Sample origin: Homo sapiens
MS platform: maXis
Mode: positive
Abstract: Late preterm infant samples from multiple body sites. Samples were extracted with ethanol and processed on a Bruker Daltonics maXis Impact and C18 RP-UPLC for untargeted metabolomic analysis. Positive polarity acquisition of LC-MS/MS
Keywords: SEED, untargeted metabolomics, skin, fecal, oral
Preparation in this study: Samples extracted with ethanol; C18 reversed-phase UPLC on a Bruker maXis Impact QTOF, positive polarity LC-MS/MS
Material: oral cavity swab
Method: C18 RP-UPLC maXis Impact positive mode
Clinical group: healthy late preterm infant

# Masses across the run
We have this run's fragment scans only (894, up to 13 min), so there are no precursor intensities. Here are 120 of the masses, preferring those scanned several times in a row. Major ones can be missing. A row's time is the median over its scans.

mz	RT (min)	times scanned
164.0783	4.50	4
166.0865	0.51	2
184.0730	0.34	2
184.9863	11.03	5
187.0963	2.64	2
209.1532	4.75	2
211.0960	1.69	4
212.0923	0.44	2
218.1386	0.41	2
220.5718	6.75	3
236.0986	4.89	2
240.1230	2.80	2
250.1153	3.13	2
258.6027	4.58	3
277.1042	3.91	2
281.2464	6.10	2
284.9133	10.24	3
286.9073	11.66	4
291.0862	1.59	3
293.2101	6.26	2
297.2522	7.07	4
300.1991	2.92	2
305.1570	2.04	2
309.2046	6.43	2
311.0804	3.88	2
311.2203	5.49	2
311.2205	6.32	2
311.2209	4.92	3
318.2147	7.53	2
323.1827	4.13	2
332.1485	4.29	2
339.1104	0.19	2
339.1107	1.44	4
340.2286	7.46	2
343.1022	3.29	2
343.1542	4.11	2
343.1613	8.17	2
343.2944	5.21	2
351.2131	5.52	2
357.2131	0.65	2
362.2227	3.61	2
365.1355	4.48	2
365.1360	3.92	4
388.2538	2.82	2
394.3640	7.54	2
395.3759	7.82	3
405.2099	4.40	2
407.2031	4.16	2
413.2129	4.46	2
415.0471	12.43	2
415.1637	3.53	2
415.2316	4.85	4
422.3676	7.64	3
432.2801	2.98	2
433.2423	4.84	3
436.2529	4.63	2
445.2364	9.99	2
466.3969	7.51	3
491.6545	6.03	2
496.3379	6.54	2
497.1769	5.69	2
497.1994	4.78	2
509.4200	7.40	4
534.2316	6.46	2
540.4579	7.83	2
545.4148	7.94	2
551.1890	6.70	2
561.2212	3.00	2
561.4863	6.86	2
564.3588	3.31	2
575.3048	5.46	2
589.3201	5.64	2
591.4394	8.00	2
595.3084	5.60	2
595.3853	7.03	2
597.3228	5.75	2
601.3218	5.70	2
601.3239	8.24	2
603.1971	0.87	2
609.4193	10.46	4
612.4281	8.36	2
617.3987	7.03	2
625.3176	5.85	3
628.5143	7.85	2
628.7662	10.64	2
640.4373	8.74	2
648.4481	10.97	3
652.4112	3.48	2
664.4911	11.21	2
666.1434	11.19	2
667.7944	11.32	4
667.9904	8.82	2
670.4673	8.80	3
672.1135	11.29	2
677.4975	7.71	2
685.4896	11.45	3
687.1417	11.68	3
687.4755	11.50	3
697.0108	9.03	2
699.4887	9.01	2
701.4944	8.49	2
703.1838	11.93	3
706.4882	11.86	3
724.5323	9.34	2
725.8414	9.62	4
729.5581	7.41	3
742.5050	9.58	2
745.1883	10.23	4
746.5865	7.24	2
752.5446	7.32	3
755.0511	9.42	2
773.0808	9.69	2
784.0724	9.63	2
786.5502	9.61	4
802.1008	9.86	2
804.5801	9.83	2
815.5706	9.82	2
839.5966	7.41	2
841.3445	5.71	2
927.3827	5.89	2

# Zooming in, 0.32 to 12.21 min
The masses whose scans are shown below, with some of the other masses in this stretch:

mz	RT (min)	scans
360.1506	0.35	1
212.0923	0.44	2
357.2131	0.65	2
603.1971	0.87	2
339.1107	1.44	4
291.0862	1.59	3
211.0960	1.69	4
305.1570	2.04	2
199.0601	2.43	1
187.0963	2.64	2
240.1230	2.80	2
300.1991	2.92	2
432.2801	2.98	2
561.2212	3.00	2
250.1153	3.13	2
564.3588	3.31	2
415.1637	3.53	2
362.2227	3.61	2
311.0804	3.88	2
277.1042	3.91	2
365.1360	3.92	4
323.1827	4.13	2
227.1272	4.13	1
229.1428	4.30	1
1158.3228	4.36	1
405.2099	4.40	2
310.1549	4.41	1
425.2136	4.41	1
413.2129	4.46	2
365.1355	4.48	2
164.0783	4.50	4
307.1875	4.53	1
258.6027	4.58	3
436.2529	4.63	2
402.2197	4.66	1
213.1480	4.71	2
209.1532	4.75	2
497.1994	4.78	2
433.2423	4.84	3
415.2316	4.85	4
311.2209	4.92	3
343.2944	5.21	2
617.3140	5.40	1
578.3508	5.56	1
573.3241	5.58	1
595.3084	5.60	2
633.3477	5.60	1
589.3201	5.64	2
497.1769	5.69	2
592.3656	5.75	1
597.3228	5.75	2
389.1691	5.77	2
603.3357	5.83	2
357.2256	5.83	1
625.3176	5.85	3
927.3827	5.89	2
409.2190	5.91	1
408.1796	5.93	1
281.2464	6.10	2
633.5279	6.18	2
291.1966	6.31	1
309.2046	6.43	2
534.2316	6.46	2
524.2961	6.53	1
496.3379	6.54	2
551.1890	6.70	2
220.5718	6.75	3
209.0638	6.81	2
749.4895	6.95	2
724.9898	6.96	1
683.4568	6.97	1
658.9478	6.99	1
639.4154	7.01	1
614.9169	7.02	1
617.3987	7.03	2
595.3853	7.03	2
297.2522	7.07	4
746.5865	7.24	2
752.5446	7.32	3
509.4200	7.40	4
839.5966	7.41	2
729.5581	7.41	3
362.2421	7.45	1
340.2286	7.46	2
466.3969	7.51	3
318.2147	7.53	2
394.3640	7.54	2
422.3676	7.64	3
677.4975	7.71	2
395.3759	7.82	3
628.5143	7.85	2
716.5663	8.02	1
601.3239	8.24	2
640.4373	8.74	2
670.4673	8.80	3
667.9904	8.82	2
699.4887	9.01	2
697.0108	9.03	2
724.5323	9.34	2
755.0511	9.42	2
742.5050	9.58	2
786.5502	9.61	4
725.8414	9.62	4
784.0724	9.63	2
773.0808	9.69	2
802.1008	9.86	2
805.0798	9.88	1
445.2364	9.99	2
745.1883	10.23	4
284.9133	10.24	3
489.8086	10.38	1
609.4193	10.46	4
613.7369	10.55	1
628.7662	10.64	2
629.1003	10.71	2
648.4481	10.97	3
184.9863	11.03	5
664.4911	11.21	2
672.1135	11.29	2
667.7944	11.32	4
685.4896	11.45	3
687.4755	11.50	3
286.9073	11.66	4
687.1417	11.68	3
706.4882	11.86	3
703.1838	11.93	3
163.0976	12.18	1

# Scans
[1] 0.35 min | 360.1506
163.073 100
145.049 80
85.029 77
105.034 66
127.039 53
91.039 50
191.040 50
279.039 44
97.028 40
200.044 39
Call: Ion formula C12H26NO11+; adduct and structure open. A better scan would help confirm this. Confidence 0.97.
Peak formulas, by exact mass: 145.049 C6H9O4+ | 127.039 C6H7O3+ | 105.034 C7H5O+ | 97.028 C5H5O2+ | 91.039 C3H7O3+ | 85.029 C4H5O2+

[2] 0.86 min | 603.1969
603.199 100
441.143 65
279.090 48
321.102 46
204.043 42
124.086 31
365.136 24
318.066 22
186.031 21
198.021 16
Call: [M+H]+ of C24H34N4O12S; a weak lead is Cc1cc(C)nc(NS(=O)(=O)c2ccc(NC3OC(CO)C(OC4OC(CO)C(O)C(O)C4O)C(O)C3O)cc2)n1 or something close to it. A better scan would help confirm this. Confidence 0.57.
Peak formulas, by exact mass: 603.199 C24H35N4O12S+ (precursor) | 365.136 C14H25N2O7S+ | 204.043 C6H10N3O3S+ | 198.021 C6H6N4O2S+• | 124.086 C6H10N3+

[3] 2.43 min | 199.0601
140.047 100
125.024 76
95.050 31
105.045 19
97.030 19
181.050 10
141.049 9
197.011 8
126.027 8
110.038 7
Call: Tentatively Syringic acid, COc1cc(C(=O)O)cc(OC)c1O (C9H10O5, [M+H]+). This spectrum alone may not be enough to confirm it. Confidence 0.51.
Peak formulas, by exact mass: 181.050 C9H9O4+ (H2O lost) | 140.047 C7H8O3+• | 125.024 C6H5O3+ (C3H6O2 lost)
Ranked candidates for C9H10O5 [M+H]+: 0.51 Syringic acid, COc1cc(C(=O)O)cc(OC)c1O | 0.49 other

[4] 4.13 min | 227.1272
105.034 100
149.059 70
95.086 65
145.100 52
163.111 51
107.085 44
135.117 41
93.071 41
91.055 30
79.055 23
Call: Likely formula C12H18O4 ([M+H]+, ion C12H19O4+). Confidence 0.93.
Peak formulas, by exact mass: 163.111 C11H15O+ (CH2O2 + H2O lost) | 149.059 C9H9O2+ | 135.117 C10H15+ (C2H4O4 lost) | 107.085 C8H11+ (C4H8O4 lost) | 105.034 C7H5O+ | 95.086 C7H11+ (C5H8O4 lost) | 93.071 C7H9+ (C5H10O4 lost) | 91.055 C7H7+ (C5H12O4 lost) | 79.055 C6H7+ (C6H12O4 lost)

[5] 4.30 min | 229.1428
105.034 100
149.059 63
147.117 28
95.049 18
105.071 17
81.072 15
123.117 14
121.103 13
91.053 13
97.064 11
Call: Ion formula C12H21O4+; adduct and structure open. Another ion of the same compound would help confirm this. Confidence 0.96.
Peak formulas, by exact mass: 147.117 C11H15+ | 123.117 C9H15+ (C3H6O4 lost) | 105.034 C7H5O+ | 97.064 C6H9O+ (C6H12O3 lost) | 95.049 C6H7O+ (C6H14O3 lost) | 91.053 C7H7+

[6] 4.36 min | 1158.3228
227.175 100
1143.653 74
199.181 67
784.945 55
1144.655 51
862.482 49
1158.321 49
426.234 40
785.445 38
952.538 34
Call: Unassigned.

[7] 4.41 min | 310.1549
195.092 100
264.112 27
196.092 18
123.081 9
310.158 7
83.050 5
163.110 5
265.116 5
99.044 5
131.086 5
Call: Likely formula C18H19N3O2 ([M+H]+, ion C18H20N3O2+). Confidence 0.83.
Peak formulas, by exact mass: 310.158 C18H20N3O2+ (precursor) | 264.112 C16H14N3O+ (C2H6O lost) | 195.092 C13H11N2+ (C5H9NO2 lost) | 131.086 C10H11+ (C8H9N3O2 lost) | 123.081 C8H11O+ (C10H9N3O lost) | 99.044 C5H7O2+ | 83.050 C5H7O+

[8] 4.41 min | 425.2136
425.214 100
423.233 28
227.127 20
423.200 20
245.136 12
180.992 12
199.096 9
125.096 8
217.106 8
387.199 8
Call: By mass alone: 125.096 C8H13O+.

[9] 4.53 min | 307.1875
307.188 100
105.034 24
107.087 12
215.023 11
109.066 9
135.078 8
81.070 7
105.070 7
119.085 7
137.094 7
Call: Best ion formula, uncertain: C16H28NaO4+. Confidence 0.53.
Peak formulas, by exact mass: 307.188 C16H28NaO4+ (precursor) | 137.094 C7H14NaO+ (C9H14O3 lost) | 135.078 C7H12NaO+ (C9H16O3 lost) | 119.085 C9H11+ | 105.070 C8H9+ | 105.034 C7H5O+ | 81.070 C6H9+

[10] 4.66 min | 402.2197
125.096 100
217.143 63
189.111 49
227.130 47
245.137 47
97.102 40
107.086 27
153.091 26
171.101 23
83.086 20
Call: By mass alone: 153.091 C9H13O2+, 125.096 C8H13O+, 107.086 C8H11+, 83.086 C6H11+.

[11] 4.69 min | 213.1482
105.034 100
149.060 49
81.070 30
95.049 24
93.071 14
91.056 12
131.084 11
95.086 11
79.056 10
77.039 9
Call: Ion formula C12H21O3+; adduct and structure open. Another ion of the same compound would help confirm this. Confidence 0.97.
Peak formulas, by exact mass: 105.034 C7H5O+ | 95.086 C7H11+ (C5H10O3 lost) | 95.049 C6H7O+ (C6H14O2 lost) | 93.071 C7H9+ (C5H12O3 lost) | 81.070 C6H9+ (C6H12O3 lost) | 77.039 C6H5+

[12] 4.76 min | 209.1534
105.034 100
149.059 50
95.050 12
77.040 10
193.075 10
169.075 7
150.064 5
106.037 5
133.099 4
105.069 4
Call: Ion formula C13H21O2+; adduct and structure open. A better scan would help confirm this. Confidence 0.97.
Peak formulas, by exact mass: 105.034 C7H5O+ | 95.050 C6H7O+ (C7H14O lost)

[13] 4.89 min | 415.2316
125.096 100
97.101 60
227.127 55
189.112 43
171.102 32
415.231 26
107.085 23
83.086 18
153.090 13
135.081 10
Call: Ion formula C21H35O8+; adduct and structure open. Confidence 0.94.
Peak formulas, by exact mass: 415.231 C21H35O8+ (precursor) | 227.127 C12H19O4+ (C9H16O4 lost) | 189.112 C9H17O4+ | 171.102 C9H15O3+ | 135.081 C9H11O+ | 125.096 C8H13O+ | 107.085 C8H11+ | 97.101 C7H13+ | 83.086 C6H11+

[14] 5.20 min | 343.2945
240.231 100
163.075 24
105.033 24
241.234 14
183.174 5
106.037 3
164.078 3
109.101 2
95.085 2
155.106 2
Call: Ion formula C19H39N2O3+; adduct and structure open. Confidence 1.00.
Peak formulas, by exact mass: 240.231 C15H30NO+ (C4H9NO2 lost) | 183.174 C12H23O+ (C7H16N2O2 lost) | 163.075 C10H11O2+ | 105.033 C7H5O+

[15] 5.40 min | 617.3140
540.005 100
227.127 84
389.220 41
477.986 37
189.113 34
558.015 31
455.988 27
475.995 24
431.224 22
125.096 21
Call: No annotation.

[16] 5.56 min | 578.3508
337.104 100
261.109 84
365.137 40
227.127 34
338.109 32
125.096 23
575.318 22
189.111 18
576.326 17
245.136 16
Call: Best ion formula, uncertain: C28H52NO11+.

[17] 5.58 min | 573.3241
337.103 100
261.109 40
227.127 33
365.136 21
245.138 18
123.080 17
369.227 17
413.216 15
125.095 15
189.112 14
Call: By mass alone: 123.080 C8H11O+.

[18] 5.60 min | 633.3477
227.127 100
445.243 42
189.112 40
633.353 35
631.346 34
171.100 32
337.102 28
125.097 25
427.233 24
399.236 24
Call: Best ion formula, uncertain: C31H53O13+.
Peak formulas, by exact mass: 445.243 C22H37O9+ (C9H16O4 lost) | 427.233 C22H35O8+ | 227.127 C12H19O4+ | 189.112 C9H17O4+ | 125.097 C8H13O+

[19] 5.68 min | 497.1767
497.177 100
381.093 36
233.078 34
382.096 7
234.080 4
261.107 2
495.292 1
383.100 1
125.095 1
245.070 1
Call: Likely formula C25H30O9 ([M+Na]+, ion C25H30NaO9+). Confidence 0.92.
Peak formulas, by exact mass: 497.177 C25H30NaO9+ (precursor) | 381.093 C19H18NaO7+ (C6H12O2 lost) | 233.078 C11H14NaO4+

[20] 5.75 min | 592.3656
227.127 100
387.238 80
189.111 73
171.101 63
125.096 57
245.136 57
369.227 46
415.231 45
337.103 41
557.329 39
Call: Likely formula C29H50O11 ([M+NH4]+, ion C29H54NO11+).

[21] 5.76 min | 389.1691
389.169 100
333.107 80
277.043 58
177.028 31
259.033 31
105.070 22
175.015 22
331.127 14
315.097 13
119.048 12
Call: Likely formula C16H31O7P ([M+Na]+, ion C16H31NaO7P+). Confidence 0.86.
Peak formulas, by exact mass: 389.169 C16H31NaO7P+ (precursor) | 333.107 C12H23NaO7P+ (C4H8 lost) | 331.127 C13H25NaO6P+ (C3H6O lost) | 315.097 C12H21NaO6P+ (C4H10O lost) | 105.070 C8H9+

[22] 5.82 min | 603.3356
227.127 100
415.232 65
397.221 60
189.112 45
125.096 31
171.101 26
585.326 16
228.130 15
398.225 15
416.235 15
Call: Best ion formula, uncertain: C30H51O12+.
Peak formulas, by exact mass: 585.326 C30H49O11+ (H2O lost) | 415.232 C21H35O8+ (C9H16O4 lost) | 397.221 C21H33O7+ | 227.127 C12H19O4+ | 189.112 C9H17O4+ | 171.101 C9H15O3+ | 125.096 C8H13O+

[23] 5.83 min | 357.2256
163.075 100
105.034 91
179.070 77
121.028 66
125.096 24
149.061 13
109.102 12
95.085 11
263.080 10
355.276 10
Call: Best ion formula, uncertain: C19H33O6+. This spectrum alone may not be enough to confirm it. Confidence 0.54.
Peak formulas, by exact mass: 179.070 C10H11O3+ | 163.075 C10H11O2+ | 125.096 C8H13O+ | 121.028 C7H5O2+ | 109.102 C8H13+ | 105.034 C7H5O+ | 95.085 C7H11+

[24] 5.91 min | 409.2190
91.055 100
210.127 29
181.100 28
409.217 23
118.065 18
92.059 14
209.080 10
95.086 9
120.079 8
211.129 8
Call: By mass alone: 118.065 C8H8N+, 95.086 C7H11+.

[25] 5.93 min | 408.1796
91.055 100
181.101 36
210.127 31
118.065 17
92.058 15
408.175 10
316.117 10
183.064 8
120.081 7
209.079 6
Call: By mass alone: 120.081 C8H10N+, 118.065 C8H8N+, 91.055 C7H7+. Commonly read as 91.055 (benzyl or tropylium), though other structures fit.

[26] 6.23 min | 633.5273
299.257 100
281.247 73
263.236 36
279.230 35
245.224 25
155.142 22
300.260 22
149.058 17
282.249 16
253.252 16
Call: Ion formula C36H73O8+; adduct and structure open. Confidence 0.99. Likely class: Fatty Acyls.
Peak formulas, by exact mass: 299.257 C18H35O3+ | 281.247 C18H33O2+ | 263.236 C18H31O+ | 253.252 C17H33O+ | 155.142 C10H19O+

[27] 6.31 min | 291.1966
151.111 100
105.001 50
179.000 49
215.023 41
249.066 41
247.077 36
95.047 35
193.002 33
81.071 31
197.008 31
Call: Best ion formula, uncertain: C18H27O3+. A better scan would help confirm this. Some main peaks are unassigned, so the spectrum may be mixed.

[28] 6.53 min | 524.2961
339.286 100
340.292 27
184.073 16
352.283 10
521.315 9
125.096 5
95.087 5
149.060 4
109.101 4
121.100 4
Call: Best ion formula, uncertain: C24H47NO9P+. A better scan would help confirm this.

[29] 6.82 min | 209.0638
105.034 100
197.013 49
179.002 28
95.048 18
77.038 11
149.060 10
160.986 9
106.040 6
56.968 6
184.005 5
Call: Possibly a dimer of the ion at 105.034. By mass alone: 77.038 C6H5+.

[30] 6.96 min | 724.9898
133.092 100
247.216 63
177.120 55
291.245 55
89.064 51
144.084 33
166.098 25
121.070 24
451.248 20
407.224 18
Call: By mass alone: 166.098 C8H12N3O+.

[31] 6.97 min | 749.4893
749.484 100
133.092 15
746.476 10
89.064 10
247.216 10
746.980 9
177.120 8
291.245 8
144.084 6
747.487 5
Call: Unknown.

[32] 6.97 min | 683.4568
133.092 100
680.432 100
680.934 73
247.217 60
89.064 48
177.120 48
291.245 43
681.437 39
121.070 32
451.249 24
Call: No annotation.

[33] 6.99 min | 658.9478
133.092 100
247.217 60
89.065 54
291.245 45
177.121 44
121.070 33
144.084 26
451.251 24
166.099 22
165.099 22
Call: Unassigned.

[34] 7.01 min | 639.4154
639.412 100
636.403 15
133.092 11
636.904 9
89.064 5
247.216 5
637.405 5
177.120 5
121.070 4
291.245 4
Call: No confident match or formula.

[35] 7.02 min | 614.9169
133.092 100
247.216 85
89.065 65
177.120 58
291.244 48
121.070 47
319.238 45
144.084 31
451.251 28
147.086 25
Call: Unknown.

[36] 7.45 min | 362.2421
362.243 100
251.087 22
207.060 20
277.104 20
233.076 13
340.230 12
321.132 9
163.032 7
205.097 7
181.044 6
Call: Not annotated.

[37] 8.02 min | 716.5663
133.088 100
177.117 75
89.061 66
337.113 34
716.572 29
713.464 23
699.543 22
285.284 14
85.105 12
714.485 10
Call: Best ion formula, uncertain: C40H78NO9+. A better scan would help confirm this.

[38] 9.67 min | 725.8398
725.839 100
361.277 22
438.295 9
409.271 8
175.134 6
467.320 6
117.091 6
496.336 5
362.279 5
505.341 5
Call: By mass alone: 117.091 C6H13O2+.

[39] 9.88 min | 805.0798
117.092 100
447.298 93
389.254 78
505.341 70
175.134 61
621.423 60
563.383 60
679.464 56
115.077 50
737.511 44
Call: Unassigned.

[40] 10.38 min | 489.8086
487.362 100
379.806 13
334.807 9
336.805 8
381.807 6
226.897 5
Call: Reads as inorganic or metal-containing ion. Confidence 0.80.

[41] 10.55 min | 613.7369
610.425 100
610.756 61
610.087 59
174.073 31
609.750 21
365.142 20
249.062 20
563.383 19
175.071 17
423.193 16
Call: Unknown.

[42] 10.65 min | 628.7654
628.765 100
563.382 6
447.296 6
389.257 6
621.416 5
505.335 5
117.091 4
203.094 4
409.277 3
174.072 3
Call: By mass alone: 117.091 C6H13O2+.

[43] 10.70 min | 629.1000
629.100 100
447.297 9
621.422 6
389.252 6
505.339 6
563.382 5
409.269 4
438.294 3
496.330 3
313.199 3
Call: Unassigned.

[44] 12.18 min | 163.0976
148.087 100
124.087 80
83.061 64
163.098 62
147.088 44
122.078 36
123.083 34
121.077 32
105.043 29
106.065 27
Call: Likely formula C8H10N4 ([M+H]+, ion C8H11N4+).

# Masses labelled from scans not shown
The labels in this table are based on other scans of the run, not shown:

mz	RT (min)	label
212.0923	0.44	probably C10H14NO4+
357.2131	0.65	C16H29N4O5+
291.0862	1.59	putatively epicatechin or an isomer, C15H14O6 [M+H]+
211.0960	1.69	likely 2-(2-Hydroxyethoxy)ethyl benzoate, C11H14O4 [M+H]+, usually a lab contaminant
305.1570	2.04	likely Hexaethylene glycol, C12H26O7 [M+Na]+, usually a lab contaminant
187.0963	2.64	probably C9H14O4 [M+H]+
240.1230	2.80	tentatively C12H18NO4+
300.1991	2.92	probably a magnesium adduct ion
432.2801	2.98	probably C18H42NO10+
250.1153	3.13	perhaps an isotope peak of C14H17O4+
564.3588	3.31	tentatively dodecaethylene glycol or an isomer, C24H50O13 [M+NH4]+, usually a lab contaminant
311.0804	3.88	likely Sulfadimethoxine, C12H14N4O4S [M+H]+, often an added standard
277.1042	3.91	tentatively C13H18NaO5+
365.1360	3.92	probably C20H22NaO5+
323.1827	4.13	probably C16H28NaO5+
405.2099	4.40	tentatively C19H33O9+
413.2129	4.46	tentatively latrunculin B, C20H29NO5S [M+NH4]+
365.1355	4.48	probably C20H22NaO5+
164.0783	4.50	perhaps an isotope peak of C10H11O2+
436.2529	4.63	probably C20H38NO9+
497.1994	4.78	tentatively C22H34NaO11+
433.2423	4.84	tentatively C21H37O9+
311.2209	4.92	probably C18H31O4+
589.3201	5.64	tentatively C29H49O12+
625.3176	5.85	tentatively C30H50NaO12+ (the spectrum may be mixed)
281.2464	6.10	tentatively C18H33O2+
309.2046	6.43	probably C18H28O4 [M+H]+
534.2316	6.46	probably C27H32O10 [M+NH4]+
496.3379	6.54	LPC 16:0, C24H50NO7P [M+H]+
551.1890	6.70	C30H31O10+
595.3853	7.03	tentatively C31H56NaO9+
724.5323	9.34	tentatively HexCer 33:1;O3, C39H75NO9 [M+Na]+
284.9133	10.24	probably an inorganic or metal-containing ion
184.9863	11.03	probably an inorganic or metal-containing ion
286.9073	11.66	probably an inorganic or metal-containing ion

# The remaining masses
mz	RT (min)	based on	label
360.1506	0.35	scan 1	probably C12H26NO11+
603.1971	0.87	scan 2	tentatively Cc1cc(C)nc(NS(=O)(=O)c2ccc(NC3OC(CO)C(OC4OC(CO)C(O)C(O)C4O)C(O)C3O)cc2)n1 or an isomer, C24H34N4O12S [M+H]+
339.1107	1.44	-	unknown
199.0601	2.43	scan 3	tentatively Syringic acid, C9H10O5 [M+H]+
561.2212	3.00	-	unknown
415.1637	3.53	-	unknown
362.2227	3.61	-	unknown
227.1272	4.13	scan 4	probably C12H18O4 [M+H]+
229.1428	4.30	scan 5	probably C12H21O4+
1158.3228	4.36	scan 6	unknown
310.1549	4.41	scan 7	probably C18H19N3O2 [M+H]+
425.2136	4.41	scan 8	unknown
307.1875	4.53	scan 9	tentatively C16H28NaO4+
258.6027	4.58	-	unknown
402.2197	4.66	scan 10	unknown
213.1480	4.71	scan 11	probably C12H21O3+
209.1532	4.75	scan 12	probably C13H21O2+
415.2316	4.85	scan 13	C21H35O8+
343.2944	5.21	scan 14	C19H39N2O3+
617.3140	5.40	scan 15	unknown
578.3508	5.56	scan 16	tentatively C28H52NO11+
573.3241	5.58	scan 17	unknown
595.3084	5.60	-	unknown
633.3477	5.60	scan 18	tentatively C31H53O13+
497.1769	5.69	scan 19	probably C25H30O9 [M+Na]+
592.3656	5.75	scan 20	probably C29H50O11 [M+NH4]+
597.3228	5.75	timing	probably [M+Na]+ of the molecule that gives 592.3656 (C29H50O11)
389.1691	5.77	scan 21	probably C16H31O7P [M+Na]+
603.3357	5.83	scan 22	tentatively C30H51O12+
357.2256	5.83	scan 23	tentatively C19H33O6+
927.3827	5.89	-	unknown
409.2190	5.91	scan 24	unknown
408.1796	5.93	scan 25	unknown
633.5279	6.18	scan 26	C36H73O8+
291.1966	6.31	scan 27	tentatively C18H27O3+ (the spectrum may be mixed)
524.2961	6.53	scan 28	tentatively C24H47NO9P+
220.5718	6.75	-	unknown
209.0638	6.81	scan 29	unknown
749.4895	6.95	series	likely a PEG-type polymer or detergent, in a series with steps of C2H4O
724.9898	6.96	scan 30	unknown
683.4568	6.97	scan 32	unknown
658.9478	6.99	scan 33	unknown
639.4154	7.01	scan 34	unknown
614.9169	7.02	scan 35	unknown
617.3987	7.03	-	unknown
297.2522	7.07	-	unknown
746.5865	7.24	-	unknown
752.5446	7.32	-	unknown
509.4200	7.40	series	likely a PEG-type polymer or detergent, in a series with steps of C2H4O
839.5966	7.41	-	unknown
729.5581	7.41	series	likely a PEG-type polymer or detergent, in a series with steps of C2H4O
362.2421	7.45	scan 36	unknown
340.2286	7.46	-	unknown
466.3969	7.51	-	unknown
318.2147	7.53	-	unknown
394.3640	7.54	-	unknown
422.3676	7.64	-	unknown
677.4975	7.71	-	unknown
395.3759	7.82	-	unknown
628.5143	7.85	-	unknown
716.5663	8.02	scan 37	tentatively C40H78NO9+
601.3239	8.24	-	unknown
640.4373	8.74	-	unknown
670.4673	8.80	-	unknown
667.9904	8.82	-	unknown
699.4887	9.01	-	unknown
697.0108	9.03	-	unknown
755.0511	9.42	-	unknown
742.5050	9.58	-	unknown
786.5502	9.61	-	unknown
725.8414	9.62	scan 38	unknown
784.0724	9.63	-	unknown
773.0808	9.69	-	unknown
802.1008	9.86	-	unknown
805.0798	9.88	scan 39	unknown
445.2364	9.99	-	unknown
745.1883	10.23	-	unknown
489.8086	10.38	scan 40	probably an inorganic or metal-containing ion
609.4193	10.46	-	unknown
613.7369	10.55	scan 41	unknown
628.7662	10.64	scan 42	unknown
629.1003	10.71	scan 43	unknown
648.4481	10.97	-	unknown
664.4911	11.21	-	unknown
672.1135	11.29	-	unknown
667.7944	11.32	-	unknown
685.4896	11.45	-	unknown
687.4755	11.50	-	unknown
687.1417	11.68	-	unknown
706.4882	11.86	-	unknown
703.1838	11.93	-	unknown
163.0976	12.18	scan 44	probably C8H10N4 [M+H]+

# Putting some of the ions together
- At 5.75 min, 2 masses probably come from one molecule, C29H50O11: 592.3656 [M+NH4]+ and 597.3228 [M+Na]+.